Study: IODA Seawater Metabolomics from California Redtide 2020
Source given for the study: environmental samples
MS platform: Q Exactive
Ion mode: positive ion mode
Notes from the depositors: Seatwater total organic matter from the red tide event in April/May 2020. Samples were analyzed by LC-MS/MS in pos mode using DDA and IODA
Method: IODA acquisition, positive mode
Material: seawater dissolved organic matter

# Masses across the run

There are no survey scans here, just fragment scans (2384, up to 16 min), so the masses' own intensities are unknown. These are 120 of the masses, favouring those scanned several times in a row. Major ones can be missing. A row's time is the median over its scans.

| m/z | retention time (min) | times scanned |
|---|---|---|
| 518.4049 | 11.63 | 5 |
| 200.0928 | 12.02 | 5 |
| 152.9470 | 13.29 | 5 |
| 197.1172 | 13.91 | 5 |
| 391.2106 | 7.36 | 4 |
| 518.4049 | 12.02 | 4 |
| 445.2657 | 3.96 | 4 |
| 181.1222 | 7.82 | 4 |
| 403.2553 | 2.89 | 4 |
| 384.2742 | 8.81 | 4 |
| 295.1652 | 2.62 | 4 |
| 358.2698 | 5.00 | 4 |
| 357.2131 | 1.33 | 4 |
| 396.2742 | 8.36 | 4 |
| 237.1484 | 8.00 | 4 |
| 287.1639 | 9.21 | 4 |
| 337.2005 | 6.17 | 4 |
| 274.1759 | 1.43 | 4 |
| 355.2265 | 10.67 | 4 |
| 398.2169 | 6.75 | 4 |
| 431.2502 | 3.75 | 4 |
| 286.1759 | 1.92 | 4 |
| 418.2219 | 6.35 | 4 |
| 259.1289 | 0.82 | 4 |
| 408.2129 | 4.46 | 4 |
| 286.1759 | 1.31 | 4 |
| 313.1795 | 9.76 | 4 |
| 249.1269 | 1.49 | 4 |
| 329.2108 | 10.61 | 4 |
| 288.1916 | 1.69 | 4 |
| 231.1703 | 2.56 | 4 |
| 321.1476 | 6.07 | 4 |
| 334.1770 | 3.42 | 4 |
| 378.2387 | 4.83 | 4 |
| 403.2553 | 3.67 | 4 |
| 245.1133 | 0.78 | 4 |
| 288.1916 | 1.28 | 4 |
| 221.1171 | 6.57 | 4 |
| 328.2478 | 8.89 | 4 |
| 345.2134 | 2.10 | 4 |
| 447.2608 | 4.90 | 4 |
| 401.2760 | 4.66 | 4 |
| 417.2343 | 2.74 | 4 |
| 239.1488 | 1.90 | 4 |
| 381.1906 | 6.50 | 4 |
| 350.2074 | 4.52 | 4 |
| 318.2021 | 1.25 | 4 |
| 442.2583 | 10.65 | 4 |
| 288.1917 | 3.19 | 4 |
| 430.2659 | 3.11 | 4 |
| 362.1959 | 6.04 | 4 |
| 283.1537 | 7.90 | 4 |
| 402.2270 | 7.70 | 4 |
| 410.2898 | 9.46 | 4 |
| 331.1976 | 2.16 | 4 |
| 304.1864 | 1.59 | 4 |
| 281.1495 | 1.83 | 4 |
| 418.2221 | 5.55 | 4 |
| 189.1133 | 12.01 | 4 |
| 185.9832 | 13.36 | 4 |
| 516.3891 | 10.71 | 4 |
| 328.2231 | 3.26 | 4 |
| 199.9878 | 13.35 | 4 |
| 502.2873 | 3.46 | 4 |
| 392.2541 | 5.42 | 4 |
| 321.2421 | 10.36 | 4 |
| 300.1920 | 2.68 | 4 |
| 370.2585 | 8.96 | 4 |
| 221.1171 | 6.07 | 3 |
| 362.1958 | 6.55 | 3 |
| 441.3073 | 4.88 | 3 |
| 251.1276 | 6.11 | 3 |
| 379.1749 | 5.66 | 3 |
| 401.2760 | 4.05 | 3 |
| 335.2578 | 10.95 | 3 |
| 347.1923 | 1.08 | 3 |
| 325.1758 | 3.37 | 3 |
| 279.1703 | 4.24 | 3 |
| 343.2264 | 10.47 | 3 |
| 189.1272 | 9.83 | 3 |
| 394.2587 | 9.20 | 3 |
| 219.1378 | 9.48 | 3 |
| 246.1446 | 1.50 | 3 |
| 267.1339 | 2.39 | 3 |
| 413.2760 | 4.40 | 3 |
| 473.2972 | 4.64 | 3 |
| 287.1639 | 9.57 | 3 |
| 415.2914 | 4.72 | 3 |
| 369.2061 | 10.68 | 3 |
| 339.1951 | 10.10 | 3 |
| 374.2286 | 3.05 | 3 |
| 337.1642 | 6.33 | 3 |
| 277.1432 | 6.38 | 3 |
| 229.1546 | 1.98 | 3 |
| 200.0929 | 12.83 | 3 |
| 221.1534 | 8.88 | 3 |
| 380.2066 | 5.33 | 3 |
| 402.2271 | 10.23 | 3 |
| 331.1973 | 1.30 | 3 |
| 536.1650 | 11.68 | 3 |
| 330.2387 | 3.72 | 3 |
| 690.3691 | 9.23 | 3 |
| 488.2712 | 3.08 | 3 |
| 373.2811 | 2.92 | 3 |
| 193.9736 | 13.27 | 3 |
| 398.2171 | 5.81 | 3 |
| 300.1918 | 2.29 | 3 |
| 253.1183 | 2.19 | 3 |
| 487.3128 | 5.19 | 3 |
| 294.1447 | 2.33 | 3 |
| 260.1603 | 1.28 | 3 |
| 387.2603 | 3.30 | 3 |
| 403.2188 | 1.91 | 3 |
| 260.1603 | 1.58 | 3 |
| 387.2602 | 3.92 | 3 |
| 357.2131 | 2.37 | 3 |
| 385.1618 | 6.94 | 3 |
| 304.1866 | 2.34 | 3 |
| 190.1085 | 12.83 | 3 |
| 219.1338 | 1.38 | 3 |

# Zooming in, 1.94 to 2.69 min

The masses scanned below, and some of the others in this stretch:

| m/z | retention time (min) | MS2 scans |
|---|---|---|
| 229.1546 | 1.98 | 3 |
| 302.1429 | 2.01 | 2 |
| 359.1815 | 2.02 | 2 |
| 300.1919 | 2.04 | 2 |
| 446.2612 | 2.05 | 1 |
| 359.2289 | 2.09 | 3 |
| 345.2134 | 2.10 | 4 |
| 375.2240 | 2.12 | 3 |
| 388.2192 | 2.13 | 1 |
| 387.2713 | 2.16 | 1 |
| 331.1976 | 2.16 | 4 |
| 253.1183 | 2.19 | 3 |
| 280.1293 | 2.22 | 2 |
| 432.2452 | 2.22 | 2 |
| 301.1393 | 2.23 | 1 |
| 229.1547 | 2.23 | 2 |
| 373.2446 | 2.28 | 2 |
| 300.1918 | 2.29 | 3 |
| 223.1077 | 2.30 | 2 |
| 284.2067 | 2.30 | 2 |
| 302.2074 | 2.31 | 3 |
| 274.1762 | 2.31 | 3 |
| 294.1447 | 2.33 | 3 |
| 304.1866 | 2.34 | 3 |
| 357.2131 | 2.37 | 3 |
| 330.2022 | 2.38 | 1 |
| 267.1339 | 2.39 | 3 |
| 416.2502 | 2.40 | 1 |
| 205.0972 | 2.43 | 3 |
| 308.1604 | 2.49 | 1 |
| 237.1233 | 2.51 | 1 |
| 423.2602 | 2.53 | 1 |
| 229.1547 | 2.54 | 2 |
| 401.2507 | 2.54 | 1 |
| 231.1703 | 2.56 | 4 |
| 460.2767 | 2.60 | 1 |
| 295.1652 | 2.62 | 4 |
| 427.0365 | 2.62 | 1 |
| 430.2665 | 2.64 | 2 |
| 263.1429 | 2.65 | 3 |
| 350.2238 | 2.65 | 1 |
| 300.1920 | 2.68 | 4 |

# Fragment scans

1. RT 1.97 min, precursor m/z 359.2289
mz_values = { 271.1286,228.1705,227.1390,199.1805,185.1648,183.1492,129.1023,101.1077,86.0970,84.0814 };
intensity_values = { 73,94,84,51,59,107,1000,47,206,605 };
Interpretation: Ion C16H31N4O5+, likely [M+H]+ of C16H30N4O5; structure open. Confidence 0.93. Likely class: Polypeptides.
Peaks:
  m/z 84.0814 C5H10N+
  m/z 86.0970 C5H12N+
  m/z 101.1077 C5H13N2+
  m/z 129.1023 C6H13N2O+
  m/z 183.1492 C10H19N2O+
  m/z 185.1648 C10H21N2O+
  m/z 199.1805 C11H23N2O+
  m/z 227.1390 C11H19N2O3+
  m/z 228.1705 C11H22N3O2+
  m/z 271.1286 C12H19N2O5+

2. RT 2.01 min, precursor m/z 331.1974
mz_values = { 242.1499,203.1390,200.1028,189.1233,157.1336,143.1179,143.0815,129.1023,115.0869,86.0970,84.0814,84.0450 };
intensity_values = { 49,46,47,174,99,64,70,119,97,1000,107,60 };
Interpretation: Ion C14H27N4O5+, likely [M+H]+ of C14H26N4O5; structure open. Confidence 0.97.
Peaks:
  m/z 84.0450 C4H6NO+
  m/z 84.0814 C5H10N+
  m/z 86.0970 C5H12N+
  m/z 115.0869 C5H11N2O+
  m/z 129.1023 C6H13N2O+
  m/z 143.0815 C6H11N2O2+
  m/z 143.1179 C7H15N2O+
  m/z 157.1336 C8H17N2O+
  m/z 189.1233 C8H17N2O3+
  m/z 200.1028 C8H14N3O3+
  m/z 203.1390 C9H19N2O3+
  m/z 242.1499 C11H20N3O3+

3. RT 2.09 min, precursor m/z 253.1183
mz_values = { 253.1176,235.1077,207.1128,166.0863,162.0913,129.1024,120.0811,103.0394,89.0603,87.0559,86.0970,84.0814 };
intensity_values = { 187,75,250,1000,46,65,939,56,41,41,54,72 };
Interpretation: C12H16N2O4, [M+H]+: Ser-phe or an isomer (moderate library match). NC(CO)C(=O)NC(Cc1ccccc1)C(=O)O. (Carboxylic acids and derivatives).
Peaks:
  m/z 84.0814 C5H10N+
  m/z 86.0970 C5H12N+
  m/z 87.0559 C3H7N2O+
  m/z 120.0811 C8H10N+
  m/z 129.1024 C6H13N2O+
  m/z 162.0913 C10H12NO+
  m/z 166.0863 C9H12NO2+
  m/z 207.1128 C11H15N2O2+
  m/z 235.1077 C12H15N2O3+
  m/z 253.1176 precursor

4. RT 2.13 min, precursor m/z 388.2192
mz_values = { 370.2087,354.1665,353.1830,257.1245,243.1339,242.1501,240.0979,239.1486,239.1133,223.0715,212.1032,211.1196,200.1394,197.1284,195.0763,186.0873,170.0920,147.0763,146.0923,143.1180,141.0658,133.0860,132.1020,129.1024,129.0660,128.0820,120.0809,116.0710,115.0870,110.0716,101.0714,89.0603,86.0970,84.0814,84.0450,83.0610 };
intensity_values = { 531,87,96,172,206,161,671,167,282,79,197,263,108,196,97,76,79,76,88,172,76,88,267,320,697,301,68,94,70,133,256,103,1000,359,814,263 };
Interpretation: Ion C16H30N5O6+, likely [M+H]+ of C16H29N5O6; structure open. Confidence 1.00.
Peaks:
  m/z 83.0610 C4H7N2+
  m/z 84.0450 C4H6NO+
  m/z 84.0814 C5H10N+
  m/z 86.0970 C5H12N+
  m/z 89.0603 C4H9O2+
  m/z 101.0714 C4H9N2O+
  m/z 110.0716 C5H8N3+
  m/z 115.0870 C5H11N2O+
  m/z 116.0710 C5H10NO2+
  m/z 120.0809 C8H10N+
  m/z 128.0820 C5H10N3O+
  m/z 129.0660 C5H9N2O2+
  m/z 129.1024 C6H13N2O+
  m/z 132.1020 C6H14NO2+
  m/z 141.0658 C6H9N2O2+
  m/z 143.1180 C7H15N2O+
  m/z 146.0923 C5H12N3O2+
  m/z 170.0920 C7H12N3O2+
  m/z 186.0873 C7H12N3O3+
  m/z 195.0763 C9H11N2O3+
  m/z 197.1284 C10H17N2O2+
  m/z 200.1394 C9H18N3O2+
  m/z 211.1196 C9H15N4O2+
  m/z 212.1032 C9H14N3O3+
  m/z 239.1133 C10H15N4O3+
  m/z 239.1486 C10H23O6+
  m/z 240.0979 C10H14N3O4+
  m/z 242.1501 C11H20N3O3+
  m/z 243.1339 C11H19N2O4+
  m/z 257.1245 C10H17N4O4+
  m/z 353.1830 C16H25N4O5+
  m/z 370.2087 C16H28N5O5+

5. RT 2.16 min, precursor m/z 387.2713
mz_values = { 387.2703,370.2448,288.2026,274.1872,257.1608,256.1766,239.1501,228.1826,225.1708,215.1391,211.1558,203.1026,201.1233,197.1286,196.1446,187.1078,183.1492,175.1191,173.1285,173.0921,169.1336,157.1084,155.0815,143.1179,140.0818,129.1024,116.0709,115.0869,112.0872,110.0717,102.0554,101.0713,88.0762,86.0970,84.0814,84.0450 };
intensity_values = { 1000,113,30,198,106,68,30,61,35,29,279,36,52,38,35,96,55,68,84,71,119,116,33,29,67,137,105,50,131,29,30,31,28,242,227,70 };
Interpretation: Tentatively isoleucylvalylarginine, CCC(C)C(N)C(=O)NC(C(=O)NC(CCCN=C(N)N)C(=O)O)C(C)C or a related isomer (C17H34N6O4, [M+H]+). Confidence 0.51. Likely class: Polypeptides.
Peaks:
  m/z 84.0450 C4H6NO+
  m/z 84.0814 C5H10N+
  m/z 86.0970 C5H12N+
  m/z 88.0762 C4H10NO+
  m/z 101.0713 C4H9N2O+
  m/z 102.0554 C4H8NO2+
  m/z 110.0717 C5H8N3+
  m/z 112.0872 C5H10N3+
  m/z 115.0869 C5H11N2O+
  m/z 116.0709 C5H10NO2+
  m/z 129.1024 C6H13N2O+
  m/z 140.0818 C6H10N3O+
  m/z 143.1179 C7H15N2O+
  m/z 155.0815 C7H11N2O2+
  m/z 157.1084 C6H13N4O+
  m/z 169.1336 C9H17N2O+
  m/z 173.0921 C7H13N2O3+
  m/z 173.1285 C8H17N2O2+
  m/z 175.1191 C6H15N4O2+
  m/z 183.1492 C10H19N2O+
  m/z 187.1078 C8H15N2O3+
  m/z 196.1446 C10H18N3O+
  m/z 197.1286 C10H17N2O2+
  m/z 201.1233 C9H17N2O3+
  m/z 203.1026 C8H15N2O4+
  m/z 211.1558 C10H19N4O+
  m/z 215.1391 C10H19N2O3+
  m/z 225.1708 C11H21N4O+
  m/z 228.1826 C10H22N5O+
  m/z 239.1501 C11H19N4O2+
  m/z 256.1766 C11H22N5O2+
  m/z 257.1608 C11H21N4O3+
  m/z 274.1872 C11H24N5O3+
  m/z 288.2026 C12H26N5O3+
  m/z 370.2448 C17H32N5O4+
  m/z 387.2703 precursor

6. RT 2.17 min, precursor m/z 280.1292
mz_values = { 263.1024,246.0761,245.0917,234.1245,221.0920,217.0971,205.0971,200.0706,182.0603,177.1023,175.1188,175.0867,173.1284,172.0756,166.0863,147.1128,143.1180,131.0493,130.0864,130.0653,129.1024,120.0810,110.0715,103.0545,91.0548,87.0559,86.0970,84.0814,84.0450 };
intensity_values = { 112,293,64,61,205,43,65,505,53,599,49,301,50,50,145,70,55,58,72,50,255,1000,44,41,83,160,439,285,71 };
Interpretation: C13H17N3O4, [M+H]+: asparaginyl-phenylalanine or an isomer (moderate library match). NC(=O)CC(N)C(=O)NC(Cc1ccccc1)C(=O)O. Compound class: Organic acids and derivatives > Carboxylic acids and derivatives.
Peaks:
  m/z 84.0814 C5H10N+
  m/z 86.0970 C5H12N+
  m/z 87.0559 C3H7N2O+
  m/z 91.0548 C7H7+
  m/z 103.0545 C8H7+
  m/z 120.0810 C8H10N+
  m/z 130.0653 C9H8N+
  m/z 130.0864 C6H12NO2+
  m/z 131.0493 C9H7O+
  m/z 166.0863 C9H12NO2+
  m/z 172.0756 C11H10NO+
  m/z 175.0867 C10H11N2O+
  m/z 177.1023 C10H13N2O+
  m/z 182.0603 C12H8NO+
  m/z 200.0706 C12H10NO2+
  m/z 217.0971 C12H13N2O2+
  m/z 221.0920 C11H13N2O3+
  m/z 234.1245 C12H16N3O2+
  m/z 245.0917 C13H13N2O3+
  m/z 263.1024 C13H15N2O4+

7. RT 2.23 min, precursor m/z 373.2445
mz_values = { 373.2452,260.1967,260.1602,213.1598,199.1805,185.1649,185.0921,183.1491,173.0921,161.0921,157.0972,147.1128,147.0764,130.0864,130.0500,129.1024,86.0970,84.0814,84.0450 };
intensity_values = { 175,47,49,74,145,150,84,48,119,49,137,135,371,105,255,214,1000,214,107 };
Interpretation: Ion C17H33N4O5+, likely [M+H]+ of C17H32N4O5; structure open. Confidence 0.97.
Peaks:
  m/z 84.0450 C4H6NO+
  m/z 84.0814 C5H10N+
  m/z 86.0970 C5H12N+
  m/z 129.1024 C6H13N2O+
  m/z 130.0500 C5H8NO3+
  m/z 130.0864 C6H12NO2+
  m/z 147.1128 C6H15N2O2+
  m/z 157.0972 C7H13N2O2+
  m/z 161.0921 C6H13N2O3+
  m/z 173.0921 C7H13N2O3+
  m/z 183.1491 C10H19N2O+
  m/z 185.0921 C8H13N2O3+
  m/z 185.1649 C10H21N2O+
  m/z 199.1805 C11H23N2O+
  m/z 213.1598 C11H21N2O2+
  m/z 260.1602 C11H22N3O4+
  m/z 260.1967 C12H26N3O3+
  m/z 373.2452 precursor

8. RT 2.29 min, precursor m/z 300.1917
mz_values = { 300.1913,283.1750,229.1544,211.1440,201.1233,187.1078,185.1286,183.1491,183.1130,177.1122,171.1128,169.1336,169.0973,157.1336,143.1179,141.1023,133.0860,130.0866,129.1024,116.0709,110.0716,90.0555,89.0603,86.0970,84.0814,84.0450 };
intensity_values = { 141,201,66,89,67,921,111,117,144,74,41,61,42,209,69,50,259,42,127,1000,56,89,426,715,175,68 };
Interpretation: Ion C14H26N3O4+, likely [M+H]+ of C14H25N3O4; structure open. Confidence 0.99.
Peaks:
  m/z 84.0450 C4H6NO+
  m/z 84.0814 C5H10N+
  m/z 86.0970 C5H12N+
  m/z 90.0555 C3H8NO2+
  m/z 110.0716 C5H8N3+
  m/z 116.0709 C5H10NO2+
  m/z 129.1024 C6H13N2O+
  m/z 130.0866 C6H12NO2+
  m/z 141.1023 C7H13N2O+
  m/z 143.1179 C7H15N2O+
  m/z 157.1336 C8H17N2O+
  m/z 169.0973 C8H13N2O2+
  m/z 169.1336 C9H17N2O+
  m/z 171.1128 C8H15N2O2+
  m/z 183.1130 C9H15N2O2+
  m/z 183.1491 C10H19N2O+
  m/z 185.1286 C9H17N2O2+
  m/z 187.1078 C8H15N2O3+
  m/z 201.1233 C9H17N2O3+
  m/z 211.1440 C11H19N2O2+
  m/z 229.1544 C11H21N2O3+
  m/z 300.1913 precursor

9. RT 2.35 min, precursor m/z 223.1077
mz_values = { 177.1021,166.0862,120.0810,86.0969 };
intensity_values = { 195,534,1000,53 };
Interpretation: Glycyl-L-phenylalanine, C11H14N2O3, [M+H]+, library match (level 2). SMILES NCC(=O)NC(Cc1ccccc1)C(=O)O. Compound class: Organic acids and derivatives / Carboxylic acids and derivatives.
Peaks:
  m/z 120.0810 C8H10N+ phenylalanine immonium
  m/z 166.0862 C9H12NO2+
  m/z 177.1021 C10H13N2O+

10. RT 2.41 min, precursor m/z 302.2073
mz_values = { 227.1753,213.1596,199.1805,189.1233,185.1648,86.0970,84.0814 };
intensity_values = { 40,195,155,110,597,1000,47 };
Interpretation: Ion C14H28N3O4+, likely [M+H]+ of C14H27N3O4; structure open. Confidence 1.00. Likely class: Polypeptides.
Peaks:
  m/z 84.0814 C5H10N+
  m/z 86.0970 C5H12N+
  m/z 185.1648 C10H21N2O+
  m/z 189.1233 C8H17N2O3+
  m/z 199.1805 C11H23N2O+
  m/z 213.1596 C11H21N2O2+
  m/z 227.1753 C12H23N2O2+

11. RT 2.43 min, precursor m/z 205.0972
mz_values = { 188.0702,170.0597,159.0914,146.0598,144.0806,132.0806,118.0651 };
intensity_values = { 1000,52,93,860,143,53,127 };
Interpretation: Level 2: Tryptophan | C11H12N2O2 | [M+H]+ | c1[nH]c2ccccc2c1CC(N)C(=O)O Ambiguous: O=C(O)CNCc1c[nH]c2ccccc12 fits too. Belongs to Indoles and derivatives.
Peaks:
  m/z 118.0651 C8H8N+
  m/z 132.0806 C9H10N+
  m/z 144.0806 C10H10N+
  m/z 146.0598 C9H8NO+
  m/z 159.0914 C10H11N2+
  m/z 170.0597 C11H8NO+
  m/z 188.0702 C11H10NO2+

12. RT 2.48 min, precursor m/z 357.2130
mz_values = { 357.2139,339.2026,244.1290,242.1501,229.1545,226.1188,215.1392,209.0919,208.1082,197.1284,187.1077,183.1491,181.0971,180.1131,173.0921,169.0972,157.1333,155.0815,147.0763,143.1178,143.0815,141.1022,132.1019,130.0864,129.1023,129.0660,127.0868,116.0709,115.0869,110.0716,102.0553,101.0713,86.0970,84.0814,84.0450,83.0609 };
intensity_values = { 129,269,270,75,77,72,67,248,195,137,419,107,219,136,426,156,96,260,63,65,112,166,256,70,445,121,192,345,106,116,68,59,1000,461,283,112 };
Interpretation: Ion C16H29N4O5+, likely [M+H]+ of C16H28N4O5; structure open. Confidence 0.85.
Peaks:
  m/z 83.0609 C4H7N2+
  m/z 84.0450 C4H6NO+
  m/z 84.0814 C5H10N+
  m/z 86.0970 C5H12N+
  m/z 101.0713 C4H9N2O+
  m/z 102.0553 C4H8NO2+
  m/z 110.0716 C5H8N3+
  m/z 115.0869 C5H11N2O+
  m/z 116.0709 C5H10NO2+
  m/z 127.0868 C6H11N2O+
  m/z 129.0660 C5H9N2O2+
  m/z 129.1023 C6H13N2O+
  m/z 130.0864 C6H12NO2+
  m/z 132.1019 C6H14NO2+
  m/z 141.1022 C7H13N2O+
  m/z 143.0815 C6H11N2O2+
  m/z 143.1178 C7H15N2O+
  m/z 155.0815 C7H11N2O2+
  m/z 157.1333 C8H17N2O+
  m/z 169.0972 C8H13N2O2+
  m/z 173.0921 C7H13N2O3+
  m/z 180.1131 C9H14N3O+
  m/z 181.0971 C9H13N2O2+
  m/z 183.1491 C10H19N2O+
  m/z 187.1077 C8H15N2O3+
  m/z 197.1284 C10H17N2O2+
  m/z 208.1082 C10H14N3O2+
  m/z 209.0919 C10H13N2O3+
  m/z 215.1392 C10H19N2O3+
  m/z 226.1188 C10H16N3O3+
  m/z 229.1545 C11H21N2O3+
  m/z 242.1501 C11H20N3O3+
  m/z 244.1290 C10H18N3O4+
  m/z 339.2026 C16H27N4O4+
  m/z 357.2139 precursor

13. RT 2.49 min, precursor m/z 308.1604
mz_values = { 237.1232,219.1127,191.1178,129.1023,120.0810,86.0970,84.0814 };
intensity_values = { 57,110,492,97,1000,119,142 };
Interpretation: Ion C15H22N3O4+, likely [M+H]+ of C15H21N3O4; structure open. Confidence 1.00. Likely class: Polypeptides.
Candidates for C15H21N3O4 [M+H]+, with the chance of each:
  Phe-Ala-Ala, CC(NC(=O)C(C)NC(=O)C(N)Cc1ccccc1)C(=O)O, p=0.45
  H-Ala-Phe-Ala-OH, CC(N)C(=O)NC(Cc1ccccc1)C(=O)NC(C)C(=O)O, p=0.04
  other, p=0.51
Peaks:
  m/z 84.0814 C5H10N+
  m/z 86.0970 C5H12N+
  m/z 120.0810 C8H10N+
  m/z 129.1023 C6H13N2O+
  m/z 191.1178 C11H15N2O+
  m/z 219.1127 C12H15N2O2+
  m/z 237.1232 C12H17N2O3+

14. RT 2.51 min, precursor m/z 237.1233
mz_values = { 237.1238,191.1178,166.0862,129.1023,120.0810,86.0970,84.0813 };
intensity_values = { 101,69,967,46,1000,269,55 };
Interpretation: Ion C12H17N2O3+, likely [M+H]+ of C12H16N2O3; structure open. Confidence 0.98. Likely class: Carboxylic acids and derivatives.
Candidates for C12H16N2O3 [M+H]+, with the chance of each:
  Ala-phe, CC(N)C(=O)NC(Cc1ccccc1)C(=O)O, p=0.30
  other, p=0.70
Peaks:
  m/z 84.0813 C5H10N+
  m/z 86.0970 C5H12N+
  m/z 120.0810 C8H10N+
  m/z 129.1023 C6H13N2O+
  m/z 166.0862 C9H12NO2+
  m/z 191.1178 C11H15N2O+
  m/z 237.1238 precursor

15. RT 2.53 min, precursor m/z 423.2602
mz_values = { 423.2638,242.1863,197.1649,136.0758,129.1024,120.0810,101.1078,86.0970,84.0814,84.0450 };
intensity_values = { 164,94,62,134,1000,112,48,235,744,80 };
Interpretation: Tentatively Lys-Leu-Tyr, CC(C)CC(NC(=O)C(N)CCCCN)C(=O)NC(Cc1ccc(O)cc1)C(=O)O or a related isomer (C21H34N4O5, [M+H]+). Confidence 0.52.
Candidates for C21H34N4O5 [M+H]+, with the chance of each:
  Lys-Leu-Tyr, CC(C)CC(NC(=O)C(N)CCCCN)C(=O)NC(Cc1ccc(O)cc1)C(=O)O, p=0.24
  Lys-Ile-Tyr, CCC(C)C(NC(=O)C(N)CCCCN)C(=O)NC(Cc1ccc(O)cc1)C(=O)O, p=0.13
  Leu-Lys-Tyr, CC(C)CC(N)C(=O)NC(CCCCN)C(=O)NC(Cc1ccc(O)cc1)C(=O)O, p=0.11
  other, p=0.52
Peaks:
  m/z 84.0450 C4H6NO+
  m/z 84.0814 C5H10N+
  m/z 86.0970 C5H12N+
  m/z 101.1078 C5H13N2+
  m/z 120.0810 C8H10N+
  m/z 129.1024 C6H13N2O+
  m/z 136.0758 C8H10NO+
  m/z 197.1649 C11H21N2O+
  m/z 242.1863 C12H24N3O2+
  m/z 423.2638 precursor

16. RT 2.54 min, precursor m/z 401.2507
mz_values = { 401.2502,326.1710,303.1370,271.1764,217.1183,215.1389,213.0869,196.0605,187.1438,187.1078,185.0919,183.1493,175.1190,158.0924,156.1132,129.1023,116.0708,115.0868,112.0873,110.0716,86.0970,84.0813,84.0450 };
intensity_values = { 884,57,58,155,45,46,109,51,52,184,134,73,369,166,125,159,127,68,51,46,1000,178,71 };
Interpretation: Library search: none. Tentative formulas, best first: C17H33N6O5+, score 0.28. By mass alone: 158.0924 C6H12N3O2+, 156.1132 C7H14N3O+, 129.1023 C6H13N2O+, 116.0708 C5H10NO2+, 115.0868 C5H11N2O+, 112.0873 C5H10N3+, 86.0970 C5H12N+, 84.0813 C5H10N+, 84.0450 C4H6NO+. Commonly read as 86.0970 (leucine or isoleucine immonium), 84.0813 (lysine or pipecolate immonium), though other structures fit.

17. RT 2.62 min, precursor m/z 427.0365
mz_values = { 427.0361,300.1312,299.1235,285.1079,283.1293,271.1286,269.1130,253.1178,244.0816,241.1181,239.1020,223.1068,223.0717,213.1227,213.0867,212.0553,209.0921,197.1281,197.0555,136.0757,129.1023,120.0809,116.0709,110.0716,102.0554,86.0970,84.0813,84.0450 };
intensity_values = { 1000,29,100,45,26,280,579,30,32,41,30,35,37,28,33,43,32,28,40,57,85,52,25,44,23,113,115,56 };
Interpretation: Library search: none. No confident formula. By mass alone: 136.0757 C8H10NO+, 129.1023 C6H13N2O+, 120.0809 C8H10N+, 110.0716 C5H8N3+, 86.0970 C5H12N+, 84.0813 C5H10N+, 84.0450 C4H6NO+. Commonly read as 86.0970 (leucine or isoleucine immonium), 84.0813 (lysine or pipecolate immonium), though other structures fit.

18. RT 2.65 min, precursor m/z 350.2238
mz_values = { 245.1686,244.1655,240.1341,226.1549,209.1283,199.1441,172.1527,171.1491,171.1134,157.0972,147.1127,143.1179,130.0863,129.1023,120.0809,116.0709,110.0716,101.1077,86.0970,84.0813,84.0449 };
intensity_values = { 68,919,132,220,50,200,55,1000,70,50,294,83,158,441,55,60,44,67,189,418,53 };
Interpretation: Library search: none. No confident formula. By mass alone: 171.1491 C9H19N2O+, 171.1134 C8H15N2O2+, 147.1127 C6H15N2O2+, 143.1179 C7H15N2O+, 130.0863 C6H12NO2+, 129.1023 C6H13N2O+, 120.0809 C8H10N+, 116.0709 C5H10NO2+, 101.1077 C5H13N2+, 86.0970 C5H12N+, 84.0813 C5H10N+, 84.0449 C4H6NO+. Commonly read as 86.0970 (leucine or isoleucine immonium), 84.0813 (lysine or pipecolate immonium), though other structures fit.

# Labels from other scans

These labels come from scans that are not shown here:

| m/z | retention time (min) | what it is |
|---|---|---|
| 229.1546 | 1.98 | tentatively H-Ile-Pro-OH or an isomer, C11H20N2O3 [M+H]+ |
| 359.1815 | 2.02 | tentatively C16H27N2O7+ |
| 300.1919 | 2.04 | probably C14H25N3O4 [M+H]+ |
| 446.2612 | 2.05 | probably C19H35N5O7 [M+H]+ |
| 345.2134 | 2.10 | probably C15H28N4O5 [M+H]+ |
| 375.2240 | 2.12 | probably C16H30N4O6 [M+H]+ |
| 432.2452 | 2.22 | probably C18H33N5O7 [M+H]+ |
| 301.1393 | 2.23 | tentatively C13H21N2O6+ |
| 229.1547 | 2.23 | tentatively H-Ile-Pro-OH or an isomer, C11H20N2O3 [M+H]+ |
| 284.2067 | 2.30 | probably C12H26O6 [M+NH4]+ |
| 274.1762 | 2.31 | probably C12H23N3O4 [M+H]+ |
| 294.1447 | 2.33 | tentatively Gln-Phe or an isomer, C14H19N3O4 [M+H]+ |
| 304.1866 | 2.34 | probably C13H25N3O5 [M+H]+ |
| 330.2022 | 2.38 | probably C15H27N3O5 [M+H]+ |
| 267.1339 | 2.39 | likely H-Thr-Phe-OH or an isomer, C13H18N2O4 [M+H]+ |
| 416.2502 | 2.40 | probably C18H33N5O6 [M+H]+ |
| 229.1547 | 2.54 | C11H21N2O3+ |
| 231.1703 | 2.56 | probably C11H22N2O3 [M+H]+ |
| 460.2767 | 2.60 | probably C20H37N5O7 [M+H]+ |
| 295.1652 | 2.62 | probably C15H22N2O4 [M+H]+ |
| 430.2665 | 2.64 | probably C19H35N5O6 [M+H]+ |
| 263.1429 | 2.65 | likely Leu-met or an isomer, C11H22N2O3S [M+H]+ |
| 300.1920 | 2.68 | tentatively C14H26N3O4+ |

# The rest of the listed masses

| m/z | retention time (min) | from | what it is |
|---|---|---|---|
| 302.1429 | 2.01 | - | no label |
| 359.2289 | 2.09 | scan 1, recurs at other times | probably C16H30N4O5 [M+H]+ (perhaps background, or a peak's tail) |
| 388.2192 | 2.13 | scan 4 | probably C16H29N5O6 [M+H]+ |
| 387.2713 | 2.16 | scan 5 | tentatively isoleucylvalylarginine or an isomer, C17H34N6O4 [M+H]+ |
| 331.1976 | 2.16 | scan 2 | probably C14H26N4O5 [M+H]+ |
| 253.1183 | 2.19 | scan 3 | tentatively Ser-phe or an isomer, C12H16N2O4 [M+H]+ |
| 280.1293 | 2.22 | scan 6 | tentatively asparaginyl-phenylalanine or an isomer, C13H17N3O4 [M+H]+ |
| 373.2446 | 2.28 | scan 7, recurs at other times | probably C17H32N4O5 [M+H]+ (perhaps background, or a peak's tail) |
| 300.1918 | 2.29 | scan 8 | probably C14H25N3O4 [M+H]+ |
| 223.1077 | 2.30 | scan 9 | putatively Glycyl-L-phenylalanine, C11H14N2O3 [M+H]+ |
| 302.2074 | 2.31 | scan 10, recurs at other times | probably C14H27N3O4 [M+H]+ (perhaps background, or a peak's tail) |
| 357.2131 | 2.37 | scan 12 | probably C16H28N4O5 [M+H]+ |
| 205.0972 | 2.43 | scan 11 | putatively Tryptophan or an isomer, C11H12N2O2 [M+H]+ |
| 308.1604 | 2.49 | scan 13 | probably C15H21N3O4 [M+H]+ |
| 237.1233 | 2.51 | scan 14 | probably C12H16N2O3 [M+H]+ |
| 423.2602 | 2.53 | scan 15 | tentatively Lys-Leu-Tyr or an isomer, C21H34N4O5 [M+H]+ |
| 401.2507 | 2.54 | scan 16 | no label |
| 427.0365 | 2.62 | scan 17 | no label |
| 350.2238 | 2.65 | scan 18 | no label |